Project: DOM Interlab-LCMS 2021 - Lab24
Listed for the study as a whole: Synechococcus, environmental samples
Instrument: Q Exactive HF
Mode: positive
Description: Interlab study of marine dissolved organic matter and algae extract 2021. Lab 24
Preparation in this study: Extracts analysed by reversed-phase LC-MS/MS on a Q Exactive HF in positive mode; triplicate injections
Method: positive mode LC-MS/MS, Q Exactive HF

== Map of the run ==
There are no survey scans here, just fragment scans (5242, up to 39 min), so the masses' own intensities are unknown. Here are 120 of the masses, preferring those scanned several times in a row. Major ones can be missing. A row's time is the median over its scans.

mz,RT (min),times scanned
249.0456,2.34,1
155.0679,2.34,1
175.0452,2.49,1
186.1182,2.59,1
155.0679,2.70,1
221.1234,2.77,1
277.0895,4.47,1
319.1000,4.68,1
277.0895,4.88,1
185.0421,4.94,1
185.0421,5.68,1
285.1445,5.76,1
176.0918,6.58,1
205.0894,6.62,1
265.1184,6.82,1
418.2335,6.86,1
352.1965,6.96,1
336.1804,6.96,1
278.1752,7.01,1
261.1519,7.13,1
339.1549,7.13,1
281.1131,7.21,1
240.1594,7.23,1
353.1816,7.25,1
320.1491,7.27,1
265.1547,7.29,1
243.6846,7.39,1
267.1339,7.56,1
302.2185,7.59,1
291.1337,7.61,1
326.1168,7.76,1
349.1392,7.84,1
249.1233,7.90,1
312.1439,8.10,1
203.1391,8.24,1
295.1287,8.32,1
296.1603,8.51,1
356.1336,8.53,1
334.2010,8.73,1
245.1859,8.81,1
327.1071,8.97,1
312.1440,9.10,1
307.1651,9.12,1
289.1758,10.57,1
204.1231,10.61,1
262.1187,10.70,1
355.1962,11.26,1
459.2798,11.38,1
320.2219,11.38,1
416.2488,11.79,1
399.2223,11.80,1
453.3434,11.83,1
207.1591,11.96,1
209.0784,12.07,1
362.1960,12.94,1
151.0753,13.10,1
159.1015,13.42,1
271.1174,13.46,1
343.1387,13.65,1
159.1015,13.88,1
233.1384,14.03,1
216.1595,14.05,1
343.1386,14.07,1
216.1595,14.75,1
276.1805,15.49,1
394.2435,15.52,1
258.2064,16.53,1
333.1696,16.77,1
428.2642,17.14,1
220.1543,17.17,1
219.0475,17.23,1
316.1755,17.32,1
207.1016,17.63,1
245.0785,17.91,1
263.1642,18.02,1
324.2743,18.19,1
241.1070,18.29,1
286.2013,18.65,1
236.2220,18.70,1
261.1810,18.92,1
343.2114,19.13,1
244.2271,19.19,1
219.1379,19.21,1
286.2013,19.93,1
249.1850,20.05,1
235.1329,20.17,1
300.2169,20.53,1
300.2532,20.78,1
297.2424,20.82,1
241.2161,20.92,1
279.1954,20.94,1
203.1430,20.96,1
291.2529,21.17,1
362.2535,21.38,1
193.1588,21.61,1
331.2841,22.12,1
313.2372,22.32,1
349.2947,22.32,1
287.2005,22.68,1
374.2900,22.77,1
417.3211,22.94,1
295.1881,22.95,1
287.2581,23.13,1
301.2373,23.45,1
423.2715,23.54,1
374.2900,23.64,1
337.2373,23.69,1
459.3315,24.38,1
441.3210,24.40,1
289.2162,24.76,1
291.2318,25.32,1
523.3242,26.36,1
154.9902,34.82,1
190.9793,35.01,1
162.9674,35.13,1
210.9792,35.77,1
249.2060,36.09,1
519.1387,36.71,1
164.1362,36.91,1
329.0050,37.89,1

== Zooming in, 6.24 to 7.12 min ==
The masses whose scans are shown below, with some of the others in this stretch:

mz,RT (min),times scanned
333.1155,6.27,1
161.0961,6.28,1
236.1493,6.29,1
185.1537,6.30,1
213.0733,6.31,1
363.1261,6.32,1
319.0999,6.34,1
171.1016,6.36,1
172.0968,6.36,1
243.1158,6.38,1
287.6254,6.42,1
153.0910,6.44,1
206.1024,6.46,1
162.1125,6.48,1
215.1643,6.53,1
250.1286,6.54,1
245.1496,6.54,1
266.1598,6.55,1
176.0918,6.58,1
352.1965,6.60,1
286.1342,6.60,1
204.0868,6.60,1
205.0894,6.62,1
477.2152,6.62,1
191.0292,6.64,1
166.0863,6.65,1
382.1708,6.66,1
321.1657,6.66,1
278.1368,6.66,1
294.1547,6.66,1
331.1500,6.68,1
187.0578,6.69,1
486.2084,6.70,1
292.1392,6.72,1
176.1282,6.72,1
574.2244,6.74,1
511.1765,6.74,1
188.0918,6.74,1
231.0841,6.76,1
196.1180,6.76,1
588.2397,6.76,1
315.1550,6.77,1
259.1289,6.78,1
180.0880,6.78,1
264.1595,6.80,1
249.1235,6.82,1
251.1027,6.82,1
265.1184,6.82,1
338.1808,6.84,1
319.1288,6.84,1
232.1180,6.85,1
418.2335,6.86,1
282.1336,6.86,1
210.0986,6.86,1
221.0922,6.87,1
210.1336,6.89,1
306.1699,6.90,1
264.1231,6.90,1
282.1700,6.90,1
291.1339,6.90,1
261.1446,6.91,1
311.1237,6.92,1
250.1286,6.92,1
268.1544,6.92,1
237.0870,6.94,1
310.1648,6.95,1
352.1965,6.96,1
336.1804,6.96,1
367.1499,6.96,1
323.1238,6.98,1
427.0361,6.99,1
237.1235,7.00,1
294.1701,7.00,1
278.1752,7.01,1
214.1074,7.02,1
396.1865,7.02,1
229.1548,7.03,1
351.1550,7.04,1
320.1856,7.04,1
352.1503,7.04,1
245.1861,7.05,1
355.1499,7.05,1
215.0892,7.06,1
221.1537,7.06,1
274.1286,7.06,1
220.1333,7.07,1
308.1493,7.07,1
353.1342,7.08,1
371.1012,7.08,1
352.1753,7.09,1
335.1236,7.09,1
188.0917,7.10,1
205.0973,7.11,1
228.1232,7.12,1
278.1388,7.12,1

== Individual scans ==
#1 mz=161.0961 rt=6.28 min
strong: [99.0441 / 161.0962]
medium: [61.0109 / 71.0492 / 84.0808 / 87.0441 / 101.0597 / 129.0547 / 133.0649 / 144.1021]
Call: The ion is C11H13O+. A better scan would help confirm this.

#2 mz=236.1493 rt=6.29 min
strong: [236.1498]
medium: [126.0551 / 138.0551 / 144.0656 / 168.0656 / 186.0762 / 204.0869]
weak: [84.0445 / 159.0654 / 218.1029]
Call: Tentative composition C10H22NO5+. This spectrum alone may not be enough to confirm it.
Possible structures for C10H21NO5 [M]+ (probability):
- 29% C[N+](C)(C)C(CCOCC(O)CO)C(=O)[O-]
- 71% something else
Assigned peaks:
- 84.0445 = C4H6NO+
- 126.0551 = C6H8NO2+
- 138.0551 = C7H8NO2+
- 159.0654 = C7H11O4+
- 236.1498 = precursor

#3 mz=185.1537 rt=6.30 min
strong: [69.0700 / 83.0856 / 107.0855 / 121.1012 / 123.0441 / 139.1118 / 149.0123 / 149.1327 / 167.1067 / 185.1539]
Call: The ion is C11H21O2+.
Assigned peaks:
- 69.0700 = C5H9+
- 83.0856 = C6H11+
- 107.0855 = C8H11+
- 121.1012 = C9H13+
- 139.1118 = C9H15O+ loss of C2H6O
- 149.1327 = C11H17+ loss of 2 H2O
- 185.1539 = precursor

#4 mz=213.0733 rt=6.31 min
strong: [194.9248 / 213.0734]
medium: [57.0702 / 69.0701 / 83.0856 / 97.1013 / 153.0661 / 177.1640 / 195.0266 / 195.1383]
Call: Tentative composition C8H14NaO5+.

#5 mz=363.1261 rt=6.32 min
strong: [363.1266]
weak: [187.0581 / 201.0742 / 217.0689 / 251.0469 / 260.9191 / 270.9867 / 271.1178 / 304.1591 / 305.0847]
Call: C13H24NaO10+; most likely C13H24O10 as [M+Na]+. No structure assigned.

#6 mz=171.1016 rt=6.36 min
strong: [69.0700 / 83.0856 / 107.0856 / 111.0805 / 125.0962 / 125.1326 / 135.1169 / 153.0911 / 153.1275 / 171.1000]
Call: The ion is C9H15O3+.
Assigned peaks:
- 69.0700 = C5H9+
- 83.0856 = C6H11+ loss of C3H4O3
- 107.0856 = C8H11+ loss of CH2O2 + H2O
- 111.0805 = C7H11O+ loss of C2H4O2
- 125.0962 = C8H13O+ loss of CH2O2
- 153.0911 = C9H13O2+ loss of H2O
- 171.1000 = precursor

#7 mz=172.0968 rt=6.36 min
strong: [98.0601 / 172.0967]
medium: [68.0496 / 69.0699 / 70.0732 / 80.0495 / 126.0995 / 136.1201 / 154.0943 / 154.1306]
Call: The ion is C8H14NO3+.
Assigned peaks:
- 68.0496 = C4H6N+
- 69.0699 = C5H9+
- 80.0495 = C5H6N+ loss of C3H8O3
- 98.0601 = C5H8NO+ loss of C3H6O2
- 172.0967 = precursor

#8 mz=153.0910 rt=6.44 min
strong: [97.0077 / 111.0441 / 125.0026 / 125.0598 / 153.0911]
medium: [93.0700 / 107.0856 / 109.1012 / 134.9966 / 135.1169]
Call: The ion is C9H13O2+.
Assigned peaks:
- 93.0700 = C7H9+ loss of C2H4O2
- 107.0856 = C8H11+ loss of CH2O2
- 109.1012 = C8H13+ loss of CO2
- 111.0441 = C6H7O2+ loss of C3H6
- 125.0598 = C7H9O2+ loss of C2H4
- 153.0911 = precursor

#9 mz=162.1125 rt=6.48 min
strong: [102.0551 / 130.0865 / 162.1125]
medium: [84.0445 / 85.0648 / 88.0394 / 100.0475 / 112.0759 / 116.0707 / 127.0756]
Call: The ion is C7H16NO3+.
Assigned peaks:
- 84.0445 = C4H6NO+
- 85.0648 = C5H9O+ loss of C2H7NO2
- 88.0394 = C3H6NO2+ loss of C4H10O
- 102.0551 = C4H8NO2+ loss of C3H8O
- 112.0759 = C6H10NO+
- 116.0707 = C5H10NO2+ loss of C2H6O
- 127.0756 = C7H11O2+ loss of H2O + NH3
- 130.0865 = C6H12NO2+ loss of CH4O
- 162.1125 = precursor

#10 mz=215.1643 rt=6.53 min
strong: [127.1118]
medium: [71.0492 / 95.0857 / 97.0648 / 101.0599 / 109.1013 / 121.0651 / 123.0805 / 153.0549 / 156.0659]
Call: C12H23O3+; most likely C12H22O3 as [M+H]+. No structure assigned.
Assigned peaks:
- 71.0492 = C4H7O+
- 95.0857 = C7H11+
- 97.0648 = C6H9O+
- 101.0599 = C5H9O2+
- 109.1013 = C8H13+
- 127.1118 = C8H15O+ loss of C4H8O2

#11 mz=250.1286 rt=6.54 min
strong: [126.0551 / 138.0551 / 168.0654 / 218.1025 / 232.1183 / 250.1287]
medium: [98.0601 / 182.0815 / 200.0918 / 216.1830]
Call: C10H20NO6+; most likely C10H19NO6 as [M+H]+. No structure assigned. Likely class: Organooxygen compounds.
Assigned peaks:
- 98.0601 = C5H8NO+
- 126.0551 = C6H8NO2+
- 138.0551 = C7H8NO2+
- 168.0654 = C8H10NO3+
- 182.0815 = C9H12NO3+
- 200.0918 = C9H14NO4+
- 218.1025 = C9H16NO5+ loss of CH4O
- 232.1183 = C10H18NO5+ loss of H2O
- 250.1287 = precursor

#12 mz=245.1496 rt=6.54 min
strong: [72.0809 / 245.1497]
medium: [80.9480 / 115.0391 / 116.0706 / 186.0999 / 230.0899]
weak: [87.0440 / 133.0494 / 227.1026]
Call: Tentative composition C11H21N2O4+.
Assigned peaks:
- 72.0809 = C4H10N+
- 87.0440 = C4H7O2+
- 115.0391 = C5H7O3+
- 116.0706 = C5H10NO2+
- 245.1497 = precursor

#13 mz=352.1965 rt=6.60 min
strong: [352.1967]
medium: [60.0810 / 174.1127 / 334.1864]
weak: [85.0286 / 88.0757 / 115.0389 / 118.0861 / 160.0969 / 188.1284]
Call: The ion is C15H30NO8+.
Assigned peaks:
- 60.0810 = C3H10N+
- 85.0286 = C4H5O2+
- 88.0757 = C4H10NO+
- 115.0389 = C5H7O3+
- 118.0861 = C5H12NO2+
- 160.0969 = C7H14NO3+
- 174.1127 = C8H16NO3+
- 188.1284 = C9H18NO3+
- 334.1864 = C15H28NO7+ loss of H2O
- 352.1967 = precursor

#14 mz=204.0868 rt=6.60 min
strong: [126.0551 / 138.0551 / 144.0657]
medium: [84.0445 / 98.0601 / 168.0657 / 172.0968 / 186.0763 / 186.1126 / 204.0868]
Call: The ion is C8H14NO5+.
Assigned peaks:
- 84.0445 = C4H6NO+
- 98.0601 = C5H8NO+
- 126.0551 = C6H8NO2+ loss of C2H6O3
- 138.0551 = C7H8NO2+
- 144.0657 = C6H10NO3+ loss of C2H4O2
- 168.0657 = C8H10NO3+ loss of 2 H2O
- 186.0763 = C8H12NO4+ loss of H2O
- 204.0868 = precursor

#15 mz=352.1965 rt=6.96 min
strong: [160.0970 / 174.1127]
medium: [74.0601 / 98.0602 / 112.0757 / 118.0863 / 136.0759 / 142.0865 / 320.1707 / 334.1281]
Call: C15H30NO8+; most likely C15H29NO8 as [M+H]+. No structure assigned.
Assigned peaks:
- 74.0601 = C3H8NO+
- 98.0602 = C5H8NO+
- 112.0757 = C6H10NO+
- 118.0863 = C5H12NO2+
- 136.0759 = C8H10NO+
- 142.0865 = C7H12NO2+
- 160.0970 = C7H14NO3+
- 174.1127 = C8H16NO3+
- 320.1707 = C14H26NO7+ loss of CH4O

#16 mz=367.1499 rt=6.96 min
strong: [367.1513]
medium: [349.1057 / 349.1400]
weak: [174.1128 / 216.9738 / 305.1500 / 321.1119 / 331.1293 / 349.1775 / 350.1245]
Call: The ion is C17H23N2O7+.
Assigned peaks:
- 174.1128 = C8H16NO3+
- 305.1500 = C16H21N2O4+ loss of CH2O3
- 331.1293 = C17H19N2O5+ loss of 2 H2O
- 349.1400 = C17H21N2O6+ loss of H2O
- 350.1245 = C17H20NO7+ loss of NH3
- 367.1513 = precursor

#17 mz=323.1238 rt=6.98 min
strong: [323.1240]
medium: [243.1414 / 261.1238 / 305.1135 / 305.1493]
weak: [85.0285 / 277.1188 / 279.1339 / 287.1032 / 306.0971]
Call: The ion is C15H19N2O6+.
Assigned peaks:
- 85.0285 = C4H5O2+
- 261.1238 = C14H17N2O3+ loss of CH2O3
- 277.1188 = C14H17N2O4+ loss of CH2O2
- 279.1339 = C14H19N2O4+ loss of CO2
- 287.1032 = C15H15N2O4+ loss of 2 H2O
- 305.1135 = C15H17N2O5+ loss of H2O
- 306.0971 = C15H16NO6+ loss of NH3
- 323.1240 = precursor

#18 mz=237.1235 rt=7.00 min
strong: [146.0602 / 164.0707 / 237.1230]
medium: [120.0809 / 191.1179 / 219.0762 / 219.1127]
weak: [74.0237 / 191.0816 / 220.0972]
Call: The ion is C12H17N2O3+.
Assigned peaks:
- 74.0237 = C2H4NO2+
- 120.0809 = C8H10N+
- 146.0602 = C9H8NO+ loss of C3H9NO2
- 164.0707 = C9H10NO2+ loss of C3H7NO
- 191.0816 = C10H11N2O2+ loss of C2H6O
- 191.1179 = C11H15N2O+ loss of CH2O2
- 219.1127 = C12H15N2O2+ loss of H2O
- 220.0972 = C12H14NO3+ loss of NH3
- 237.1230 = precursor

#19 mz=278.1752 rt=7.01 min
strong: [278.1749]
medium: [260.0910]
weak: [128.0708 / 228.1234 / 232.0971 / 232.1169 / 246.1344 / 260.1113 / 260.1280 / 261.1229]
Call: Fragments with one fitting formula: 128.0708 C6H10NO2+. No formula scored well. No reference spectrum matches.

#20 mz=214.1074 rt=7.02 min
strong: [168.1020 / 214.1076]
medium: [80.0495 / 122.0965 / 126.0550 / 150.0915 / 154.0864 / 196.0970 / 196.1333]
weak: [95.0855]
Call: The ion is C10H16NO4+.
Assigned peaks:
- 80.0495 = C5H6N+
- 95.0855 = C7H11+
- 122.0965 = C8H12N+ loss of C2H4O4
- 126.0550 = C6H8NO2+ loss of C4H8O2
- 150.0915 = C9H12NO+ loss of CH2O2 + H2O
- 154.0864 = C8H12NO2+ loss of C2H4O2
- 168.1020 = C9H14NO2+ loss of CH2O2
- 196.0970 = C10H14NO3+ loss of H2O
- 214.1076 = precursor

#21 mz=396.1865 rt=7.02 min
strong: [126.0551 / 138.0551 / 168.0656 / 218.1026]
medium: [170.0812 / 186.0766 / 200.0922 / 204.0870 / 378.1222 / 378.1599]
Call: C16H30NO10+; most likely C16H29NO10 as [M+H]+. No structure assigned.
Assigned peaks:
- 126.0551 = C6H8NO2+
- 138.0551 = C7H8NO2+
- 168.0656 = C8H10NO3+
- 170.0812 = C8H12NO3+
- 186.0766 = C8H12NO4+
- 200.0922 = C9H14NO4+
- 204.0870 = C8H14NO5+
- 218.1026 = C9H16NO5+

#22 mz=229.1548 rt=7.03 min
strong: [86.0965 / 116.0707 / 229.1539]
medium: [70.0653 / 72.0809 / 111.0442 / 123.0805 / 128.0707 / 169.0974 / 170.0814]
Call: C11H21N2O3+; most likely C11H20N2O3 as [M+H]+. No structure assigned.
Assigned peaks:
- 70.0653 = C4H8N+
- 72.0809 = C4H10N+
- 86.0965 = C5H12N+
- 111.0442 = C6H7O2+
- 116.0707 = C5H10NO2+
- 123.0805 = C8H11O+
- 128.0707 = C6H10NO2+
- 169.0974 = C8H13N2O2+ loss of C3H8O
- 170.0814 = C8H12NO3+ loss of C3H9N
- 229.1539 = precursor

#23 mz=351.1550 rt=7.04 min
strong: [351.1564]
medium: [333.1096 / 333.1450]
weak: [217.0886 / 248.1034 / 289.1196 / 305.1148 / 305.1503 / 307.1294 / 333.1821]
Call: Tentative composition C17H23N2O6+.
Possible structures for C17H22N2O6 [M+H]+ (probability):
- 13% CCOC(=O)N1CCC(N2CC34C=CC(O3)C(C(=O)O)C4C2=O)CC1
- 87% something else
Assigned peaks:
- 217.0886 = C16H11N+•
- 305.1503 = C16H21N2O4+ loss of CH2O2
- 307.1294 = C15H19N2O5+ loss of C2H4O
- 333.1450 = C17H21N2O5+ loss of H2O
- 351.1564 = precursor

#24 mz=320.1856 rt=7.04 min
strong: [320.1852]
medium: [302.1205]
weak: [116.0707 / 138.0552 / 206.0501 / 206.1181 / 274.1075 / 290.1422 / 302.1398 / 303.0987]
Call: Tentative composition C18H26NO4+. This spectrum alone may not be enough to confirm it.

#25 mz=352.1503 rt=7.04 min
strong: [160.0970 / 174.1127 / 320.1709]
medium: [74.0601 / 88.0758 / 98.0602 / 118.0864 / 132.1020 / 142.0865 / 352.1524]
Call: Tentative composition C16H22N3O6+.
Assigned peaks:
- 74.0601 = C3H8NO+
- 88.0758 = C4H10NO+
- 98.0602 = C5H8NO+
- 118.0864 = C5H12NO2+
- 132.1020 = C6H14NO2+
- 142.0865 = C7H12NO2+
- 160.0970 = C7H14NO3+
- 174.1127 = C8H16NO3+
- 352.1524 = precursor

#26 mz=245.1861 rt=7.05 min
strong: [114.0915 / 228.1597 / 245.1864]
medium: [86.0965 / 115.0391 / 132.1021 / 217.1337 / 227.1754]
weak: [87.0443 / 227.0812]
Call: C12H25N2O3+; most likely C12H24N2O3 as [M+H]+. No structure assigned.
Possible structures for C12H24N2O3 [M+H]+ (probability):
- 10% N-(6-aminohexanoyl)-6-aminohexanoic acid, NCCCCCC(=O)NCCCCCC(=O)O
- 3% 2-(6-aminohexanoylamino)-4-methylpentanoic acid, CC(C)CC(NC(=O)CCCCCN)C(=O)O
- 87% something else
Assigned peaks:
- 86.0965 = C5H12N+
- 87.0443 = C4H7O2+
- 114.0915 = C6H12NO+
- 115.0391 = C5H7O3+
- 132.1021 = C6H14NO2+
- 227.1754 = C12H23N2O2+ loss of H2O
- 228.1597 = C12H22NO3+ loss of NH3
- 245.1864 = precursor

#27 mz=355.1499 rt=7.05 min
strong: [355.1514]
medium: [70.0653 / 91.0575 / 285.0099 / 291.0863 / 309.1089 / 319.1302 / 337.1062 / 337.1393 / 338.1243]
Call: Tentative composition C16H23N2O7+.
Assigned peaks:
- 70.0653 = C4H8N+
- 291.0863 = C15H15O6+
- 309.1089 = C14H17N2O6+ loss of C2H6O
- 337.1393 = C16H21N2O6+ loss of H2O
- 338.1243 = C16H20NO7+ loss of NH3
- 355.1514 = precursor

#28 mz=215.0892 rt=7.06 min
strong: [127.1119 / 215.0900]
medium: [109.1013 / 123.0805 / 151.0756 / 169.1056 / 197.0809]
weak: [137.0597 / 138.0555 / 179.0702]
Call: C8H16NaO5+; most likely C8H16O5 as [M+Na]+. No structure assigned. Another ion of the same compound would help confirm this.
Assigned peaks:
- 123.0805 = C8H11O+
- 137.0597 = C8H9O2+
- 215.0900 = precursor

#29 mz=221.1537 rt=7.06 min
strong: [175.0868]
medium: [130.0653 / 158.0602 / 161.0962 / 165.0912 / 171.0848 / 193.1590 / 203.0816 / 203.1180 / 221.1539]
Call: Tentative composition C14H21O2+.

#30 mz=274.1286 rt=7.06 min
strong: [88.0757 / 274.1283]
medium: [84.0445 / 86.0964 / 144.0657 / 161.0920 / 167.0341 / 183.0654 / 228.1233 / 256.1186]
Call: C12H20NO6+; most likely C12H19NO6 as [M+H]+. No structure assigned.
Assigned peaks:
- 84.0445 = C4H6NO+
- 86.0964 = C5H12N+
- 88.0757 = C4H10NO+
- 144.0657 = C6H10NO3+
- 183.0654 = C9H11O4+ loss of C3H9NO2
- 228.1233 = C11H18NO4+ loss of CH2O2
- 256.1186 = C12H18NO5+ loss of H2O
- 274.1283 = precursor

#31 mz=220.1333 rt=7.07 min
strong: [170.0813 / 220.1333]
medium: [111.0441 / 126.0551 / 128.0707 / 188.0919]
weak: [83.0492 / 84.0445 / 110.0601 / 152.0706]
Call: C13H18NO2+; most likely C13H17NO2 as [M+H]+. No structure assigned.

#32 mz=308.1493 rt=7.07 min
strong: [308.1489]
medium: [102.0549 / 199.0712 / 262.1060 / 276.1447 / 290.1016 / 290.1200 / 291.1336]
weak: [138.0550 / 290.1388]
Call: Tentative composition C16H22NO5+. Another ion of the same compound would help confirm this.

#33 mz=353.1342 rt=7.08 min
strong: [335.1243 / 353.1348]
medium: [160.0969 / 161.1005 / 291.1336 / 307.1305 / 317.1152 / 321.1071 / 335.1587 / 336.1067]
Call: Tentative composition C16H21N2O7+. Another ion of the same compound would help confirm this.
Assigned peaks:
- 160.0969 = C7H14NO3+
- 291.1336 = C15H19N2O4+ loss of CH2O3
- 335.1243 = C16H19N2O6+ loss of H2O
- 353.1348 = precursor

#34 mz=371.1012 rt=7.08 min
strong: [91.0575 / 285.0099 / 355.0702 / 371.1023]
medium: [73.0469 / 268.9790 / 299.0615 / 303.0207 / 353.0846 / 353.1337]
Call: Reads as siloxane background ion.

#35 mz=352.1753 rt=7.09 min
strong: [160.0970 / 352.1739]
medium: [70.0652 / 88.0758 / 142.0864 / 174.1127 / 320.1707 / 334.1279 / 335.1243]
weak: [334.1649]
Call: Ranked ion formulas (unconfirmed): C18H26NO6+ 0.79. Top candidate: [M+H]+ of C18H25NO6. Under C18H26NO6+: peaks explained: 334.1649 C18H24NO5+, 174.1127 C8H16NO3+, 160.0970 C7H14NO3+, 142.0864 C7H12NO2+, 88.0758 C4H10NO+, 70.0652 C4H8N+. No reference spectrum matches.

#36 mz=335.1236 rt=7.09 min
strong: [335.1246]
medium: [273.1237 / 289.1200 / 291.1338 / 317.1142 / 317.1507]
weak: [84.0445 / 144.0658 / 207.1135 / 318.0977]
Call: C16H19N2O6+; most likely C16H18N2O6 as [M+H]+. No structure assigned. A better scan would help confirm this.
Assigned peaks:
- 84.0445 = C4H6NO+
- 144.0658 = C6H10NO3+
- 207.1135 = C11H15N2O2+
- 273.1237 = C15H17N2O3+ loss of CH2O3
- 291.1338 = C15H19N2O4+ loss of CO2
- 317.1142 = C16H17N2O5+ loss of H2O
- 318.0977 = C16H16NO6+ loss of NH3
- 335.1246 = precursor

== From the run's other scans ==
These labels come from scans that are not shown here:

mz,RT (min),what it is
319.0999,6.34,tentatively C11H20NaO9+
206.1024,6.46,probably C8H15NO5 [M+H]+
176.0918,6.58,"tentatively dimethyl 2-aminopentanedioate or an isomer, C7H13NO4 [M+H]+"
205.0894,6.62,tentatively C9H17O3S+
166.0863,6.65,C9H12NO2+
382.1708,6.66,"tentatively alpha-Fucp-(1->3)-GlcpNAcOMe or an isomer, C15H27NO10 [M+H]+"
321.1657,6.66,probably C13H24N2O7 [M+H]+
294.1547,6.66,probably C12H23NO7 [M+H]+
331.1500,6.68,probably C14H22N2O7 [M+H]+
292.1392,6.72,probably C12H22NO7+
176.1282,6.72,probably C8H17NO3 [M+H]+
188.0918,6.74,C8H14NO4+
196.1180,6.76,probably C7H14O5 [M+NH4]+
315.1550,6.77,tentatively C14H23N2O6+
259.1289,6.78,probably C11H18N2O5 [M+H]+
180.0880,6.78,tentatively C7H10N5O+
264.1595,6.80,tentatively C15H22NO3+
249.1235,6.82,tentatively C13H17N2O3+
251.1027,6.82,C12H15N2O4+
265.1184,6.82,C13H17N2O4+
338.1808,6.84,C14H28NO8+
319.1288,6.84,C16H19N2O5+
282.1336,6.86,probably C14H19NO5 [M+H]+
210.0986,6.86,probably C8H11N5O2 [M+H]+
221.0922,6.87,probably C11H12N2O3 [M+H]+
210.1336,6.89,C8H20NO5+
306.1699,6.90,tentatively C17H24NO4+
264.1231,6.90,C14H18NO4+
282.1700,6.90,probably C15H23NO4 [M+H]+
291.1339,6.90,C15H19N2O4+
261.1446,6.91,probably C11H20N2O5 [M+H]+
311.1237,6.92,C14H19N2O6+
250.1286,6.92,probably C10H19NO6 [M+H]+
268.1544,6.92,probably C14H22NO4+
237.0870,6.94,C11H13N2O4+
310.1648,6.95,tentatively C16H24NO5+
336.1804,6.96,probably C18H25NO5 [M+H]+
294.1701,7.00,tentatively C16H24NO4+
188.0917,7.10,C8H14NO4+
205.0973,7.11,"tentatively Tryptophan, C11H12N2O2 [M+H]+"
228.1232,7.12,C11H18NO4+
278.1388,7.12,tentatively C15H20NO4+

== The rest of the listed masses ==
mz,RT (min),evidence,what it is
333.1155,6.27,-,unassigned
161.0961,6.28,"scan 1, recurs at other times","probably C11H13O+ (perhaps background, or a peak's tail)"
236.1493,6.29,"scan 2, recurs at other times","tentatively C10H22NO5+ (perhaps background, or a peak's tail)"
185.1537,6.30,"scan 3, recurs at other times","C11H21O2+ (perhaps background, or a peak's tail)"
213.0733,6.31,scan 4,tentatively C8H14NaO5+
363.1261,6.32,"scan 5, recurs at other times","probably C13H24O10 [M+Na]+ (perhaps background, or a peak's tail)"
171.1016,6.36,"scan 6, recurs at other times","C9H15O3+ (perhaps background, or a peak's tail)"
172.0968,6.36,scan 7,C8H14NO3+
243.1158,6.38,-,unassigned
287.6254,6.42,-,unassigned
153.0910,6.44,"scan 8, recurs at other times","C9H13O2+ (perhaps background, or a peak's tail)"
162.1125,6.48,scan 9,C7H16NO3+
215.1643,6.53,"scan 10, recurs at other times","probably C12H22O3 [M+H]+ (perhaps background, or a peak's tail)"
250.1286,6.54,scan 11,probably C10H19NO6 [M+H]+
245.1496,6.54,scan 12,tentatively C11H21N2O4+
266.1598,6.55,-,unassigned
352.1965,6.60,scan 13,C15H30NO8+
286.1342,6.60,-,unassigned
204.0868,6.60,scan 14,C8H14NO5+
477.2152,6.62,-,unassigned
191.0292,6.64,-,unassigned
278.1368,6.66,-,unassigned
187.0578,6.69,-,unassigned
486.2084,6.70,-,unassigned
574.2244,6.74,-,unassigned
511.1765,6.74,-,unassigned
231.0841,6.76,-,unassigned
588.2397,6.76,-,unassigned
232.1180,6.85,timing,probably [M+H-H2O]+ of the molecule that gives 250.1286 (C10H19NO6)
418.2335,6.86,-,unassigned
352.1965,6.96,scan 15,probably C15H29NO8 [M+H]+
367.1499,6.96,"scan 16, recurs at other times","C17H23N2O7+ (perhaps background, or a peak's tail)"
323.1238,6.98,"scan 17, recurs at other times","C15H19N2O6+ (perhaps background, or a peak's tail)"
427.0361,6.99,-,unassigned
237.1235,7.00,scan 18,C12H17N2O3+
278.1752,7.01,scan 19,unassigned
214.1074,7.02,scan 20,C10H16NO4+
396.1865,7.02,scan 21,probably C16H29NO10 [M+H]+
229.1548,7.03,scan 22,probably C11H20N2O3 [M+H]+
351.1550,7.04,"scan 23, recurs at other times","tentatively C17H23N2O6+ (perhaps background, or a peak's tail)"
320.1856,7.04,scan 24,tentatively C18H26NO4+
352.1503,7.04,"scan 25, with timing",probably [M+NH4]+ of the molecule that gives 335.1236 (C16H18N2O6)
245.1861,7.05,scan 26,probably C12H24N2O3 [M+H]+
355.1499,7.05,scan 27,tentatively C16H23N2O7+
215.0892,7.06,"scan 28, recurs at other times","probably C8H16O5 [M+Na]+ (perhaps background, or a peak's tail)"
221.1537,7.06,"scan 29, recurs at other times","tentatively C14H21O2+ (perhaps background, or a peak's tail)"
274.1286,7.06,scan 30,probably C12H19NO6 [M+H]+
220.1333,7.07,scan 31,probably C13H17NO2 [M+H]+
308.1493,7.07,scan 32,tentatively C16H22NO5+
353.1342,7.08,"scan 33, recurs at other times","tentatively C16H21N2O7+ (perhaps background, or a peak's tail)"
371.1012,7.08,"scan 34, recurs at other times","probably a siloxane background ion (perhaps background, or a peak's tail)"
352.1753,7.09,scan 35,unassigned
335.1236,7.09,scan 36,probably C16H18N2O6 [M+H]+

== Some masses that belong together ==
- At 6.92 min, 2 masses probably come from one molecule, C10H19NO6: 250.1286 [M+H]+ and 232.1180 [M+H-H2O]+.
- At 7.09 min, 2 masses probably come from one molecule, C16H18N2O6: 335.1236 [M+H]+ and 352.1503 [M+NH4]+.